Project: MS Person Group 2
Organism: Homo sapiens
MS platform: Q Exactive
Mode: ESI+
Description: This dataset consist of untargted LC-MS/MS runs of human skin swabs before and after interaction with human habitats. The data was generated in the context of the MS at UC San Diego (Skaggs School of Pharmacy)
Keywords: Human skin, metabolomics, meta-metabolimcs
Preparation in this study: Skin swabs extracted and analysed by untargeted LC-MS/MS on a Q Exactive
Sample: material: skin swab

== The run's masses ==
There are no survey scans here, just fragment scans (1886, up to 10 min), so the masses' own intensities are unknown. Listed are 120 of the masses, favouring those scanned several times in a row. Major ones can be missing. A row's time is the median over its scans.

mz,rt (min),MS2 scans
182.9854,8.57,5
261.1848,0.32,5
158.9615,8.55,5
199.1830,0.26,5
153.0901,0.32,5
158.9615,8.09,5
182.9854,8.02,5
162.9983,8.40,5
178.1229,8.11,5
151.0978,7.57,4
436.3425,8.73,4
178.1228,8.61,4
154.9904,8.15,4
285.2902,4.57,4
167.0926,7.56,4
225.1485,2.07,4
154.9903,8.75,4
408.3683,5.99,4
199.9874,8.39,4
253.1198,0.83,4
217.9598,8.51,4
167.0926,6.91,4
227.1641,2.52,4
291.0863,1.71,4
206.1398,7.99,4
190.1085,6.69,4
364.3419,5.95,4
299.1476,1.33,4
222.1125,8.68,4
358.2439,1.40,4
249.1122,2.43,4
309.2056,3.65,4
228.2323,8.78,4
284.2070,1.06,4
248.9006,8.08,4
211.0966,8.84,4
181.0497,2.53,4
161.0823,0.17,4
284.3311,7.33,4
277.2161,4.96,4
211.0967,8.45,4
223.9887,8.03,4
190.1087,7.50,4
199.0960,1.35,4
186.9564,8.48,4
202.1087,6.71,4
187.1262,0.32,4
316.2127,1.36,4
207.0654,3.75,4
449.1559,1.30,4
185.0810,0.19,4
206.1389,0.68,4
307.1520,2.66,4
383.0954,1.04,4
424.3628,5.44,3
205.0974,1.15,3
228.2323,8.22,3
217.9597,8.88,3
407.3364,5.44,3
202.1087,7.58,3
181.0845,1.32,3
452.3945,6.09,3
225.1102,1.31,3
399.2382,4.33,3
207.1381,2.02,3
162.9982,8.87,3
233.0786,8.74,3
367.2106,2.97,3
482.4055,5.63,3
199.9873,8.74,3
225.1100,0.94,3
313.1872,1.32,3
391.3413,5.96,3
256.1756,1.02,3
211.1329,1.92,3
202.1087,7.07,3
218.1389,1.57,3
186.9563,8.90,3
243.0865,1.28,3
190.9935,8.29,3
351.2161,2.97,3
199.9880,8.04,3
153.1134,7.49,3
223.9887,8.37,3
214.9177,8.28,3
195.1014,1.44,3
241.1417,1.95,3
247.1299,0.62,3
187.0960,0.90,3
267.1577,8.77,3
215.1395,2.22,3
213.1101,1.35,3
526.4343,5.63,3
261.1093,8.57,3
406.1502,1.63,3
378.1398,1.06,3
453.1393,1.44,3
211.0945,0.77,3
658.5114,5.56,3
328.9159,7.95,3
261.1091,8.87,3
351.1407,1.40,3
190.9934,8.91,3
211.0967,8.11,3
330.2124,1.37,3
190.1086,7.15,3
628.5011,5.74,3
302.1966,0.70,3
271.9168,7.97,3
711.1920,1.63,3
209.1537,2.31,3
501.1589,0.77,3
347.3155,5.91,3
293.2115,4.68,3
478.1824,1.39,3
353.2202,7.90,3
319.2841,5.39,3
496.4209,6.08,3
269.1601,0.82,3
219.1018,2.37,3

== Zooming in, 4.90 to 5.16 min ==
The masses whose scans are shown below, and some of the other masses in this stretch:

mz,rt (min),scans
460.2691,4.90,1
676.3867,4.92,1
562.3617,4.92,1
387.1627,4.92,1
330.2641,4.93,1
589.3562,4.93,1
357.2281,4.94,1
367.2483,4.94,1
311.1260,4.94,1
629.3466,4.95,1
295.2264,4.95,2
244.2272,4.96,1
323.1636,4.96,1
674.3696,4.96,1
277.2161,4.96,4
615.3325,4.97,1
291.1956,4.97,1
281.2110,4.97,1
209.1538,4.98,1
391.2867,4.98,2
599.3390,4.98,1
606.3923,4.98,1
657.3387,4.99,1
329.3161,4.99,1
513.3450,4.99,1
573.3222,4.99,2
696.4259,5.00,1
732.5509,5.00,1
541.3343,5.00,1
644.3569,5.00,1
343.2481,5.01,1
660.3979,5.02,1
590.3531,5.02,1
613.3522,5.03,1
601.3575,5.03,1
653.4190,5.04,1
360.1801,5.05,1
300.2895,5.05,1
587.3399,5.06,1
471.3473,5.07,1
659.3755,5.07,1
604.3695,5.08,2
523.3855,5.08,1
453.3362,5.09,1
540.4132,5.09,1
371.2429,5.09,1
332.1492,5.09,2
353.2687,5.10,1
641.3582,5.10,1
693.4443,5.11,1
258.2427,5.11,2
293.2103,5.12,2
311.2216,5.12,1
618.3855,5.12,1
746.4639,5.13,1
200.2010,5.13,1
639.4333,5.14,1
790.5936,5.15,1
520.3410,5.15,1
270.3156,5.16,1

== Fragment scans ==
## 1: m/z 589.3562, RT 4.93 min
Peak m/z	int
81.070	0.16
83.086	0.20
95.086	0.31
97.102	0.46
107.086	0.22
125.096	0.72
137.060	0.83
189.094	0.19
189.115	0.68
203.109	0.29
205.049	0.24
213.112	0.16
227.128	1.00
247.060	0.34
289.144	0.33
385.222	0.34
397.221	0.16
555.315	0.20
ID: Fragments with one fitting formula: 125.096 C8H13O+, 107.086 C8H11+, 97.102 C7H13+, 95.086 C7H11+, 83.086 C6H11+, 81.070 C6H9+.

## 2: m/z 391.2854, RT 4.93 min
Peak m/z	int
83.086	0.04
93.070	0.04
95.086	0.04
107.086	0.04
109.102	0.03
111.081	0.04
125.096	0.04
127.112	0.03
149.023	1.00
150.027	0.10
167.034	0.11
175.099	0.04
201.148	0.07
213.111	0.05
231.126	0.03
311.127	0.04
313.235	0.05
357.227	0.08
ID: C24H39O4+; most likely C24H38O4 as [M+H]+. No structure assigned. Confidence 0.85.
Assigned peaks: 107.086 C8H11+; 125.096 C8H13O+; 149.023 C8H5O3+; 167.034 C8H7O4+; 201.148 C11H21O3+ (loss of C13H18O); 213.111 C11H17O4+ (loss of C13H22)
Possible structures for C24H38O4 [M+H]+ (probability): bis[(2E)-3,7-dimethylocta-2,6-dienyl] butanedioate, CC(C)=CCCC(C)=CCOC(=O)CCC(=O)OCC=C(C)CCC=C(C)C 7%; Dioctyl Phthalate, CCCCCCCCOC(=O)c1ccccc1C(=O)OCCCCCCCC 5%; CCCCCCC(C)OC(=O)c1ccccc1C(=O)OC(C)CCCCCC 5%; bis(ethylhexyl)phthalate, CCCCCC(CC)OC(=O)c1ccccc1C(=O)OC(CC)CCCCC 3%; other 80%

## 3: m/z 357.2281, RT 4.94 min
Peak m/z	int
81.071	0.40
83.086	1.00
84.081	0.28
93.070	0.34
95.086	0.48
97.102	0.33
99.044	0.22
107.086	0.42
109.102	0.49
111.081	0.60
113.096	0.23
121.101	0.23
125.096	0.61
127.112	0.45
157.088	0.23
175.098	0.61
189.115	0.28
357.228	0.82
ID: Fragments with one fitting formula: 127.112 C8H15O+, 125.096 C8H13O+, 121.101 C9H13+, 113.096 C7H13O+, 111.081 C7H11O+, 109.102 C8H13+, 107.086 C8H11+, 99.044 C5H7O2+, 97.102 C7H13+, 95.086 C7H11+, 93.070 C7H9+, 84.081 C5H10N+, 83.086 C6H11+, 81.071 C6H9+. Commonly read as 84.081 (lysine or pipecolate immonium), though other structures fit. Formula candidates: C20H29N4O2+, score 0.42.

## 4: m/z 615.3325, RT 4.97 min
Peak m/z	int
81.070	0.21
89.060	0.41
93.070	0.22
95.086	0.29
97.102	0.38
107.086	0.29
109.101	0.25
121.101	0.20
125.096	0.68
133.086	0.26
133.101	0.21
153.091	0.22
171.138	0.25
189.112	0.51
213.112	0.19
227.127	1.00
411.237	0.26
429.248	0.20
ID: Fragments with one fitting formula: 133.101 C10H13+, 133.086 C6H13O3+, 125.096 C8H13O+, 121.101 C9H13+, 109.101 C8H13+, 107.086 C8H11+, 97.102 C7H13+, 95.086 C7H11+, 93.070 C7H9+, 89.060 C4H9O2+, 81.070 C6H9+. Commonly read as 133.086 (polyethylene glycol unit), 89.060 (polyethylene glycol unit), though other structures fit.

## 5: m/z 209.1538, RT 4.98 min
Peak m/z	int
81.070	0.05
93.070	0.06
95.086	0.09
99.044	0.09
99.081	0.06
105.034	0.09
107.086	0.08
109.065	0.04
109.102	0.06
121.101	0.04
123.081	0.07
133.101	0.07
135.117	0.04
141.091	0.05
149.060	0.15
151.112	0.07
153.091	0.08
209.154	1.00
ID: C13H21O2+; most likely C13H20O2 as [M+H]+. No structure assigned. Confidence 0.82.
Assigned peaks: 81.070 C6H9+ (loss of C7H12O2); 93.070 C7H9+ (loss of C6H12O2); 95.086 C7H11+ (loss of C6H10O2); 99.044 C5H7O2+ (loss of C8H14); 99.081 C6H11O+ (loss of C7H10O); 105.034 C7H5O+; 107.086 C8H11+ (loss of C5H10O2); 109.065 C7H9O+ (loss of C6H12O); 109.102 C8H13+ (loss of C5H8O2); 121.101 C9H13+ (loss of C4H8O2); 123.081 C8H11O+ (loss of C5H10O); 133.101 C10H13+ (loss of C3H8O2); 135.117 C10H15+ (loss of C3H6O2); 141.091 C8H13O2+ (loss of C5H8); 151.112 C10H15O+ (loss of C3H6O); 153.091 C9H13O2+ (loss of C4H8); 209.154 C13H21O2+ (precursor)
Possible structures for C13H20O2 [M+H]+ (probability): CC(=O)C=CC12OC1(C)CCCC2(C)C 6%; CC1=CC(=O)CC(C)(C)C1C=CC(C)O 6%; other 88%

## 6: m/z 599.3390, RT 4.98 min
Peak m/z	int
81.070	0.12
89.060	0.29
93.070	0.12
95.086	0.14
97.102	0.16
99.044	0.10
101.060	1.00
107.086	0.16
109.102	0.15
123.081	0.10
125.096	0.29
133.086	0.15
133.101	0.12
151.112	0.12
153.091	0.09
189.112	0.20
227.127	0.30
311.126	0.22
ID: Fragments with one fitting formula: 151.112 C10H15O+, 133.101 C10H13+, 133.086 C6H13O3+, 125.096 C8H13O+, 123.081 C8H11O+, 109.102 C8H13+, 107.086 C8H11+, 101.060 C5H9O2+, 99.044 C5H7O2+, 97.102 C7H13+, 95.086 C7H11+, 93.070 C7H9+, 89.060 C4H9O2+, 81.070 C6H9+. Commonly read as 133.086 (polyethylene glycol unit), 89.060 (polyethylene glycol unit), though other structures fit. Formula candidates: C26H51N2O13+, score 0.20.

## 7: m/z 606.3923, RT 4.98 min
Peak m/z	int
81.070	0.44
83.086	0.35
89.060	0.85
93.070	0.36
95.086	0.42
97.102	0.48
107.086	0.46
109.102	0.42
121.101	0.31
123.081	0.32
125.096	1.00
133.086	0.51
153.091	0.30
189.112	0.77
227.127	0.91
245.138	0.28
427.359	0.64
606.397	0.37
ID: Fragments with one fitting formula: 133.086 C6H13O3+, 125.096 C8H13O+, 123.081 C8H11O+, 121.101 C9H13+, 109.102 C8H13+, 107.086 C8H11+, 97.102 C7H13+, 95.086 C7H11+, 93.070 C7H9+, 89.060 C4H9O2+, 83.086 C6H11+, 81.070 C6H9+. Commonly read as 133.086 (polyethylene glycol unit), 89.060 (polyethylene glycol unit), though other structures fit.

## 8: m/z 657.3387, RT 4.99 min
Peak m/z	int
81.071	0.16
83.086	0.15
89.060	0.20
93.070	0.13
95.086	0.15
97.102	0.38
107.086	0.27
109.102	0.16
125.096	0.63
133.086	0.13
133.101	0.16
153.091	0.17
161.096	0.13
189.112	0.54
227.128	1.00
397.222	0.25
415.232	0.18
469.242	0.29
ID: Fragments with one fitting formula: 133.101 C10H13+, 133.086 C6H13O3+, 125.096 C8H13O+, 109.102 C8H13+, 107.086 C8H11+, 97.102 C7H13+, 95.086 C7H11+, 93.070 C7H9+, 89.060 C4H9O2+, 83.086 C6H11+, 81.071 C6H9+. Commonly read as 89.060 (polyethylene glycol unit), though other structures fit. Formula candidates: C35H49N2O10+, score 0.16.

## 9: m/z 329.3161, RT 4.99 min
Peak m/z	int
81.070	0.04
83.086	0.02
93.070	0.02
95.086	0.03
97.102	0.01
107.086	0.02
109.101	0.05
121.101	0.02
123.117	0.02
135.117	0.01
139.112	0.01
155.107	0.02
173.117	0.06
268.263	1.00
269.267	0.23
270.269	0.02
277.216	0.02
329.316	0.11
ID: Likely N,N-dimethyl-3-(tetradecanoylamino)propan-1-amine oxide, CCCCCCCCCCCCCC(=O)NCCC[N+](C)(C)[O-] or a close isomer (C19H40N2O2, [M+H]+). Confidence 0.71. Class: Fatty Acyls.
Assigned peaks: 81.070 C6H9+; 109.101 C8H13+; 268.263 C17H34NO+ (loss of C2H7NO); 329.316 C19H41N2O2+ (precursor)

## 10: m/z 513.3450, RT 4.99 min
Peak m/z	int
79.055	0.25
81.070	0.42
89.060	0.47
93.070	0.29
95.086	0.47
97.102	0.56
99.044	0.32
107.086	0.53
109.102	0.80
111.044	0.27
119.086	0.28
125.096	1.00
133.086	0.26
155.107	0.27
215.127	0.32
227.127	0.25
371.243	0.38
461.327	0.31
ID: Fragments with one fitting formula: 155.107 C9H15O2+, 133.086 C6H13O3+, 125.096 C8H13O+, 119.086 C9H11+, 111.044 C6H7O2+, 109.102 C8H13+, 107.086 C8H11+, 99.044 C5H7O2+, 97.102 C7H13+, 95.086 C7H11+, 93.070 C7H9+, 89.060 C4H9O2+, 81.070 C6H9+, 79.055 C6H7+. Commonly read as 133.086 (polyethylene glycol unit), 89.060 (polyethylene glycol unit), though other structures fit.

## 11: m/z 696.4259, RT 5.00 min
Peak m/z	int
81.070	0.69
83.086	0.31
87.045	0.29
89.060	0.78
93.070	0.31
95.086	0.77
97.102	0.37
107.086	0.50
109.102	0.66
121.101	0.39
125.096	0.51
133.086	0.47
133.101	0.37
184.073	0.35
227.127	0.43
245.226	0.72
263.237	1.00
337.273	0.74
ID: Fragments with one fitting formula: 133.101 C10H13+, 133.086 C6H13O3+, 125.096 C8H13O+, 121.101 C9H13+, 109.102 C8H13+, 107.086 C8H11+, 97.102 C7H13+, 95.086 C7H11+, 93.070 C7H9+, 89.060 C4H9O2+, 87.045 C4H7O2+, 83.086 C6H11+, 81.070 C6H9+. Commonly read as 133.086 (polyethylene glycol unit), 89.060 (polyethylene glycol unit), though other structures fit.

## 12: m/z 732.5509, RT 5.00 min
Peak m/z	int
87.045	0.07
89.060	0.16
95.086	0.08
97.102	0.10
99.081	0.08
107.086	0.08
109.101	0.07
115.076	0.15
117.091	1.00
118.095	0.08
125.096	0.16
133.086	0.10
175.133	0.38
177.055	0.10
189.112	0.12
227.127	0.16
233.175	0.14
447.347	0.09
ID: [M+NH4]+ of C36H74O13; best candidate, uncertain: PPG (12), CC(O)COC(C)COC(C)COC(C)COC(C)COC(C)COC(C)COC(C)COC(C)COC(C)COC(C)COC(C)CO. Confidence 0.69. Class: Organooxygen compounds.
Assigned peaks: 87.045 C4H7O2+; 89.060 C4H9O2+; 95.086 C7H11+; 97.102 C7H13+; 99.081 C6H11O+; 107.086 C8H11+; 109.101 C8H13+; 115.076 C6H11O2+; 117.091 C6H13O2+; 125.096 C8H13O+; 133.086 C6H13O3+; 175.133 C9H19O3+; 177.055 C10H9O3+; 189.112 C9H17O4+; 227.127 C12H19O4+; 233.175 C12H25O4+
Possible structures for C36H74O13 [M+NH4]+ (probability): PPG (12), CC(O)COC(C)COC(C)COC(C)COC(C)COC(C)COC(C)COC(C)COC(C)COC(C)COC(C)COC(C)CO 69%; OCCCOCCCOCCCOCCCOCCCOCCCOCCCOCCCOCCCOCCCOCCCOCCCO 5%; other 26%

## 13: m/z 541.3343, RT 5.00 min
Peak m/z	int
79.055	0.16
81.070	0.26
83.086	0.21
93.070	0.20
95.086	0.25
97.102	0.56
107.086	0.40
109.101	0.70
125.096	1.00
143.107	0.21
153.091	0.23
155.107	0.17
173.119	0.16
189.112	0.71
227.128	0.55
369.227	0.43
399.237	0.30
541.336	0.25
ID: Ion formula probably C27H50NaO9+. This spectrum alone may not be enough to confirm it. Confidence 0.76.
Assigned peaks: 79.055 C6H7+; 81.070 C6H9+; 83.086 C6H11+; 93.070 C7H9+; 95.086 C7H11+; 97.102 C7H13+; 107.086 C8H11+; 109.101 C8H13+; 125.096 C8H13O+; 143.107 C8H15O2+; 153.091 C9H13O2+; 155.107 C9H15O2+; 189.112 C9H17O4+; 227.128 C12H19O4+; 369.227 C20H33O6+; 399.237 C21H35O7+; 541.336 C27H50NaO9+ (precursor)
Possible structures for C27H50O9 [M+Na]+ (probability): CCCCCCCCC(CC(=O)O)OC(=O)CC(CCCCCCC)OC1OC(C)C(O)C(O)C1O (in silico) 10%; CCCCCCCC(CC(=O)OC)OC(=O)CC(CCCCCCC)OC1OC(C)C(O)C(O)C1O (in silico) 4%; other 86%

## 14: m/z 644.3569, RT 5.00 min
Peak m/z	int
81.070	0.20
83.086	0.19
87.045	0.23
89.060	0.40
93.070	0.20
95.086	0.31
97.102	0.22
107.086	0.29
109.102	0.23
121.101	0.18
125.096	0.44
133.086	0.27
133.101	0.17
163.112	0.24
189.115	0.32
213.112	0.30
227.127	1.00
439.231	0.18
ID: Fragments with one fitting formula: 163.112 C11H15O+, 133.101 C10H13+, 133.086 C6H13O3+, 125.096 C8H13O+, 121.101 C9H13+, 109.102 C8H13+, 107.086 C8H11+, 97.102 C7H13+, 95.086 C7H11+, 93.070 C7H9+, 89.060 C4H9O2+, 87.045 C4H7O2+, 83.086 C6H11+, 81.070 C6H9+. Commonly read as 133.086 (polyethylene glycol unit), 89.060 (polyethylene glycol unit), though other structures fit.

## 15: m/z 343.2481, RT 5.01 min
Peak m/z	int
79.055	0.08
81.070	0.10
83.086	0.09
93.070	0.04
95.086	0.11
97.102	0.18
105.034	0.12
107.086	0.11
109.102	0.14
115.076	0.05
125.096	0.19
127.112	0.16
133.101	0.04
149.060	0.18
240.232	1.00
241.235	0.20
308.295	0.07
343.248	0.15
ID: Ion formula C19H35O5+; adduct and structure open. This ion alone may not settle the call.

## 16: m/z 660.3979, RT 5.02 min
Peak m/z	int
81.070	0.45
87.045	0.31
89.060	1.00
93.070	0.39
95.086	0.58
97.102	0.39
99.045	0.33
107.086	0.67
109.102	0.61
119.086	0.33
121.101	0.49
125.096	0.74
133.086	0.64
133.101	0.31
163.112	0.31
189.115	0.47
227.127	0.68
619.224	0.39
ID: Fragments with one fitting formula: 163.112 C11H15O+, 133.101 C10H13+, 133.086 C6H13O3+, 125.096 C8H13O+, 121.101 C9H13+, 119.086 C9H11+, 109.102 C8H13+, 107.086 C8H11+, 99.045 C5H7O2+, 97.102 C7H13+, 95.086 C7H11+, 93.070 C7H9+, 89.060 C4H9O2+, 87.045 C4H7O2+, 81.070 C6H9+. Commonly read as 133.086 (polyethylene glycol unit), 89.060 (polyethylene glycol unit), though other structures fit.

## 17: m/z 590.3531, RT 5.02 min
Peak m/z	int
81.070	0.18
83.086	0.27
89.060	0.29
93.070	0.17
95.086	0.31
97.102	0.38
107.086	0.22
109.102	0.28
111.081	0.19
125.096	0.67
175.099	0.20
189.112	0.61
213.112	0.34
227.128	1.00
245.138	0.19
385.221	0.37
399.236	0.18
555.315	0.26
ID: Ion formula probably C29H52NO11+. A better scan would help confirm this. Confidence 0.67.
Assigned peaks: 81.070 C6H9+; 83.086 C6H11+; 89.060 C4H9O2+; 93.070 C7H9+; 95.086 C7H11+; 97.102 C7H13+; 107.086 C8H11+; 109.102 C8H13+; 111.081 C7H11O+; 125.096 C8H13O+; 175.099 C11H13NO+•; 189.112 C9H17O4+; 213.112 C11H17O4+; 227.128 C12H19O4+; 245.138 C12H21O5+; 555.315 C29H47O10+ (loss of H2O + NH3)

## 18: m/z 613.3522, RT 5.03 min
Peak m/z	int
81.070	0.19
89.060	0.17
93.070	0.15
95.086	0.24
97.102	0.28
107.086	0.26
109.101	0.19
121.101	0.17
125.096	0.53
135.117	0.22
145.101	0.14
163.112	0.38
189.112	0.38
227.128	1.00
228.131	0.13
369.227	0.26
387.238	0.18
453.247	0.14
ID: Fragments with one fitting formula: 163.112 C11H15O+, 145.101 C11H13+, 135.117 C10H15+, 125.096 C8H13O+, 121.101 C9H13+, 109.101 C8H13+, 107.086 C8H11+, 97.102 C7H13+, 95.086 C7H11+, 93.070 C7H9+, 89.060 C4H9O2+, 81.070 C6H9+. Commonly read as 89.060 (polyethylene glycol unit), though other structures fit.

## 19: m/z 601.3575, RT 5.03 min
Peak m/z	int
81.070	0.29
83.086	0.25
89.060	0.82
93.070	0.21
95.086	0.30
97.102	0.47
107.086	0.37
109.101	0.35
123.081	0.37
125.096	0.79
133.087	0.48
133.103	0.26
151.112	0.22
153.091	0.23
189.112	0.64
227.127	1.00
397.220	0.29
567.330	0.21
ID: Ion formula probably C31H53O11+. This ion alone may not settle the call. Confidence 0.65.
Assigned peaks: 81.070 C6H9+; 83.086 C6H11+; 89.060 C4H9O2+; 93.070 C7H9+; 95.086 C7H11+; 97.102 C7H13+; 107.086 C8H11+; 109.101 C8H13+; 123.081 C8H11O+; 125.096 C8H13O+; 151.112 C10H15O+; 153.091 C9H13O2+; 189.112 C9H17O4+; 227.127 C12H19O4+

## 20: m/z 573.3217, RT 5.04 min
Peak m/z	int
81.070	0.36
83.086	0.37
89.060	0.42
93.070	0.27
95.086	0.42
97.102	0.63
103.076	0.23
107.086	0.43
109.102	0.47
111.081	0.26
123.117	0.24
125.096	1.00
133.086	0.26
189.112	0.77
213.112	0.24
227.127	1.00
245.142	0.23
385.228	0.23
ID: Fragments with one fitting formula: 133.086 C6H13O3+, 125.096 C8H13O+, 123.117 C9H15+, 111.081 C7H11O+, 109.102 C8H13+, 107.086 C8H11+, 103.076 C5H11O2+, 97.102 C7H13+, 95.086 C7H11+, 93.070 C7H9+, 89.060 C4H9O2+, 83.086 C6H11+, 81.070 C6H9+. Commonly read as 133.086 (polyethylene glycol unit), 89.060 (polyethylene glycol unit), though other structures fit.

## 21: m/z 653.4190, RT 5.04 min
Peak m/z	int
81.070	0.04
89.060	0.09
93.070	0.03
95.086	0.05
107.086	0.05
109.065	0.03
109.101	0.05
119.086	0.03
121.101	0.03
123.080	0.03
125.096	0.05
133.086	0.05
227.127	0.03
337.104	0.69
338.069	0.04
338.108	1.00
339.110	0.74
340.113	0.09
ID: Fragments with one fitting formula: 133.086 C6H13O3+, 125.096 C8H13O+, 107.086 C8H11+, 89.060 C4H9O2+.

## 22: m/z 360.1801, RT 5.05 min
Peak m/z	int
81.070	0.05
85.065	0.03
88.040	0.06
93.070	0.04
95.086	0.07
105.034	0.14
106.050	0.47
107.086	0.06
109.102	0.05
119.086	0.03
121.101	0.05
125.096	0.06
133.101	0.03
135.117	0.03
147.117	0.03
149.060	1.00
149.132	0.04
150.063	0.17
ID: Ion formula probably C20H26NO5+. A better scan would help confirm this. Confidence 0.63.
Assigned peaks: 81.070 C6H9+; 95.086 C7H11+; 105.034 C7H5O+; 107.086 C8H11+; 109.102 C8H13+; 121.101 C9H13+; 125.096 C8H13O+; 149.060 C9H9O2+

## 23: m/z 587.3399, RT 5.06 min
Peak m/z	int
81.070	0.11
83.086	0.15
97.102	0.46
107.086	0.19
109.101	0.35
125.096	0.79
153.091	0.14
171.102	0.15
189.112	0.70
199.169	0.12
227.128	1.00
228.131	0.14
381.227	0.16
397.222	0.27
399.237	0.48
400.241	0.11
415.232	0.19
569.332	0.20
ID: Ion formula probably C30H51O11+.
Assigned peaks: 81.070 C6H9+; 83.086 C6H11+; 97.102 C7H13+; 107.086 C8H11+; 109.101 C8H13+; 125.096 C8H13O+; 153.091 C9H13O2+; 171.102 C9H15O3+; 189.112 C9H17O4+; 199.169 C12H23O2+; 227.128 C12H19O4+; 381.227 C21H33O6+; 397.222 C21H33O7+ (loss of C9H18O4); 399.237 C21H35O7+ (loss of C9H16O4); 415.232 C21H35O8+ (loss of C9H16O3); 569.332 C30H49O10+ (loss of H2O)

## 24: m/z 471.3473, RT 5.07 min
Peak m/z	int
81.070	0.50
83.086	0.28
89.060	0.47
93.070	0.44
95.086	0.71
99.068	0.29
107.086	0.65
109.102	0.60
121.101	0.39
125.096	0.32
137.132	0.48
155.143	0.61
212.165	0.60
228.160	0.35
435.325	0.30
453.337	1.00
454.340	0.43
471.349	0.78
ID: C30H47O4+; most likely C30H46O4 as [M+H]+. No structure assigned. Confidence 0.89.
Assigned peaks: 81.070 C6H9+; 83.086 C6H11+; 93.070 C7H9+; 95.086 C7H11+; 107.086 C8H11+; 109.102 C8H13+; 121.101 C9H13+; 125.096 C8H13O+; 137.132 C10H17+; 155.143 C10H19O+; 435.325 C30H43O2+ (loss of 2 H2O); 453.337 C30H45O3+ (loss of H2O); 471.349 C30H47O4+ (precursor)

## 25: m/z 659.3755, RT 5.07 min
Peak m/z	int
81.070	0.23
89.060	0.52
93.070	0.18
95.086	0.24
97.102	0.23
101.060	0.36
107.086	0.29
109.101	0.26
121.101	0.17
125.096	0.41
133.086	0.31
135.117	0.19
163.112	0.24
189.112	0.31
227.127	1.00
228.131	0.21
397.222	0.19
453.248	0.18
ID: Fragments with one fitting formula: 163.112 C11H15O+, 135.117 C10H15+, 133.086 C6H13O3+, 125.096 C8H13O+, 121.101 C9H13+, 109.101 C8H13+, 107.086 C8H11+, 101.060 C5H9O2+, 97.102 C7H13+, 95.086 C7H11+, 93.070 C7H9+, 89.060 C4H9O2+, 81.070 C6H9+. Commonly read as 133.086 (polyethylene glycol unit), 89.060 (polyethylene glycol unit), though other structures fit. Formula candidates: C32H55N2O12+, score 0.26.

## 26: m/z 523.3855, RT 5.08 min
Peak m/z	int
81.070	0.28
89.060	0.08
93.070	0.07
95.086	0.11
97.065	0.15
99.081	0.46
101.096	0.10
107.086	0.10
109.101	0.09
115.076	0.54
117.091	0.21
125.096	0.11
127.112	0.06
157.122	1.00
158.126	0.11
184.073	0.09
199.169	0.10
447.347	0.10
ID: Ion formula probably C27H55O9+. This ion alone may not settle the call. Confidence 0.76.
Assigned peaks: 81.070 C6H9+; 89.060 C4H9O2+; 93.070 C7H9+; 95.086 C7H11+; 97.065 C6H9O+; 99.081 C6H11O+; 101.096 C6H13O+; 107.086 C8H11+; 109.101 C8H13+; 115.076 C6H11O2+; 117.091 C6H13O2+; 125.096 C8H13O+; 127.112 C8H15O+; 157.122 C9H17O2+; 199.169 C12H23O2+

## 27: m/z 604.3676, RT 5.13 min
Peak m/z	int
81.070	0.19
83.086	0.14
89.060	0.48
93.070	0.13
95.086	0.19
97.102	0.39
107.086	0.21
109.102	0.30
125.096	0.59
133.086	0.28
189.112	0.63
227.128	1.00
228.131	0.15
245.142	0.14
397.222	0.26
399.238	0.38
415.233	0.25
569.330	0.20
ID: Ion formula probably C30H54NO11+.
Assigned peaks: 81.070 C6H9+; 83.086 C6H11+; 89.060 C4H9O2+; 93.070 C7H9+; 95.086 C7H11+; 97.102 C7H13+; 107.086 C8H11+; 109.102 C8H13+; 125.096 C8H13O+; 133.086 C6H13O3+; 189.112 C9H17O4+; 227.128 C12H19O4+; 245.142 C15H19NO2+•; 397.222 C21H33O7+; 399.238 C21H35O7+; 415.233 C21H35O8+ (loss of C9H19NO3)

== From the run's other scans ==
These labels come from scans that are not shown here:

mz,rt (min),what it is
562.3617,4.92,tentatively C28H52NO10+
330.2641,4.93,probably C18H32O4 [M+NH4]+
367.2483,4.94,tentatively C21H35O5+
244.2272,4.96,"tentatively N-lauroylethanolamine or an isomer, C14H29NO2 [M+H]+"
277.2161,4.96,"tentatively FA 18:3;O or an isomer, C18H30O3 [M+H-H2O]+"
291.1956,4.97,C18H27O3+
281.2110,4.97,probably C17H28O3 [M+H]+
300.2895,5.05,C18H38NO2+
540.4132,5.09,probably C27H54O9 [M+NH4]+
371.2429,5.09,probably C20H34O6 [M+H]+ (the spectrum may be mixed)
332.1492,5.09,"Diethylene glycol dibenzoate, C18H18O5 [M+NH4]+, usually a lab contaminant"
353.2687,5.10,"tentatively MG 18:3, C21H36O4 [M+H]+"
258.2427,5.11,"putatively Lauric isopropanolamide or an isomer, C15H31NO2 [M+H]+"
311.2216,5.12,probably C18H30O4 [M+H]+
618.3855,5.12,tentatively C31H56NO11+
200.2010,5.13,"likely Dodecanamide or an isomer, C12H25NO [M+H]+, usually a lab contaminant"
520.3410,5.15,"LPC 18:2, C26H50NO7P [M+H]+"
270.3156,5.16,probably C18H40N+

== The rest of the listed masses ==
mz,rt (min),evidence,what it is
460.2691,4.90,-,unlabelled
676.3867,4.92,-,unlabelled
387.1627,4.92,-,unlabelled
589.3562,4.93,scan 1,unlabelled
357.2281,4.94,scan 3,unlabelled
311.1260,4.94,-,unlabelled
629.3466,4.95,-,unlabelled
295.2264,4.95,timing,probably [M+H]+ of the molecule that gives 277.2161 (tentatively FA 18:3;O or an isomer)
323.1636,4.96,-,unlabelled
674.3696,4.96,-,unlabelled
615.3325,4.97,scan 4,unlabelled
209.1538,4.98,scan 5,probably C13H20O2 [M+H]+
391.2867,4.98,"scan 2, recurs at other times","probably C24H38O4 [M+H]+ (perhaps background, or a peak's tail)"
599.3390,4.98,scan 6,unlabelled
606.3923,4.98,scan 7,unlabelled
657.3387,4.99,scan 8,unlabelled
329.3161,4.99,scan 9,"likely N,N-dimethyl-3-(tetradecanoylamino)propan-1-amine oxide or an isomer, C19H40N2O2 [M+H]+, usually a lab contaminant"
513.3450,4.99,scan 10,unlabelled
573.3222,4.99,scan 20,unlabelled
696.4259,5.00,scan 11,unlabelled
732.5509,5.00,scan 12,"tentatively PPG (12), C36H74O13 [M+NH4]+, usually a lab contaminant"
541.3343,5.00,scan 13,tentatively C27H50NaO9+
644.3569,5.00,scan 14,unlabelled
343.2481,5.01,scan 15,probably C19H35O5+
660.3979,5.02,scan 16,unlabelled
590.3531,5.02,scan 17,tentatively C29H52NO11+
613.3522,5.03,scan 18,unlabelled
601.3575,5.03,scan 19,tentatively C31H53O11+
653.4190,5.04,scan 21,unlabelled
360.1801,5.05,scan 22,tentatively C20H26NO5+
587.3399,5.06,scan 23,tentatively C30H51O11+
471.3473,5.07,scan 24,probably C30H46O4 [M+H]+
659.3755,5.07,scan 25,unlabelled
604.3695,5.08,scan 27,tentatively C30H54NO11+
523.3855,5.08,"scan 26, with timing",probably [M+H]+ of the molecule that gives 540.4132 (C27H54O9)
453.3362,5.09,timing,probably [M+H-H2O]+ of the molecule that gives 471.3473 (C30H46O4)
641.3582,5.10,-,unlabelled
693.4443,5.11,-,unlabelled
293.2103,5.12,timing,probably [M+H-H2O]+ of the molecule that gives 311.2216 (C18H30O4)
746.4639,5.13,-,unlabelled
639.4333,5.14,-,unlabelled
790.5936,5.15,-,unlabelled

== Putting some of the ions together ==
- At 4.96 min, 2 masses probably come from one molecule, tentatively FA 18:3;O or an isomer (C18H30O3): 277.2161 [M+H-H2O]+ and 295.2264 [M+H]+.
- At 5.07 min, 2 masses probably come from one molecule, C30H46O4: 471.3473 [M+H]+ and 453.3362 [M+H-H2O]+.
- At 5.09 min, 2 masses probably come from one molecule, C27H54O9: 540.4132 [M+NH4]+ and 523.3855 [M+H]+.
- At 5.12 min, 2 masses probably come from one molecule, C18H30O4: 311.2216 [M+H]+ and 293.2103 [M+H-H2O]+.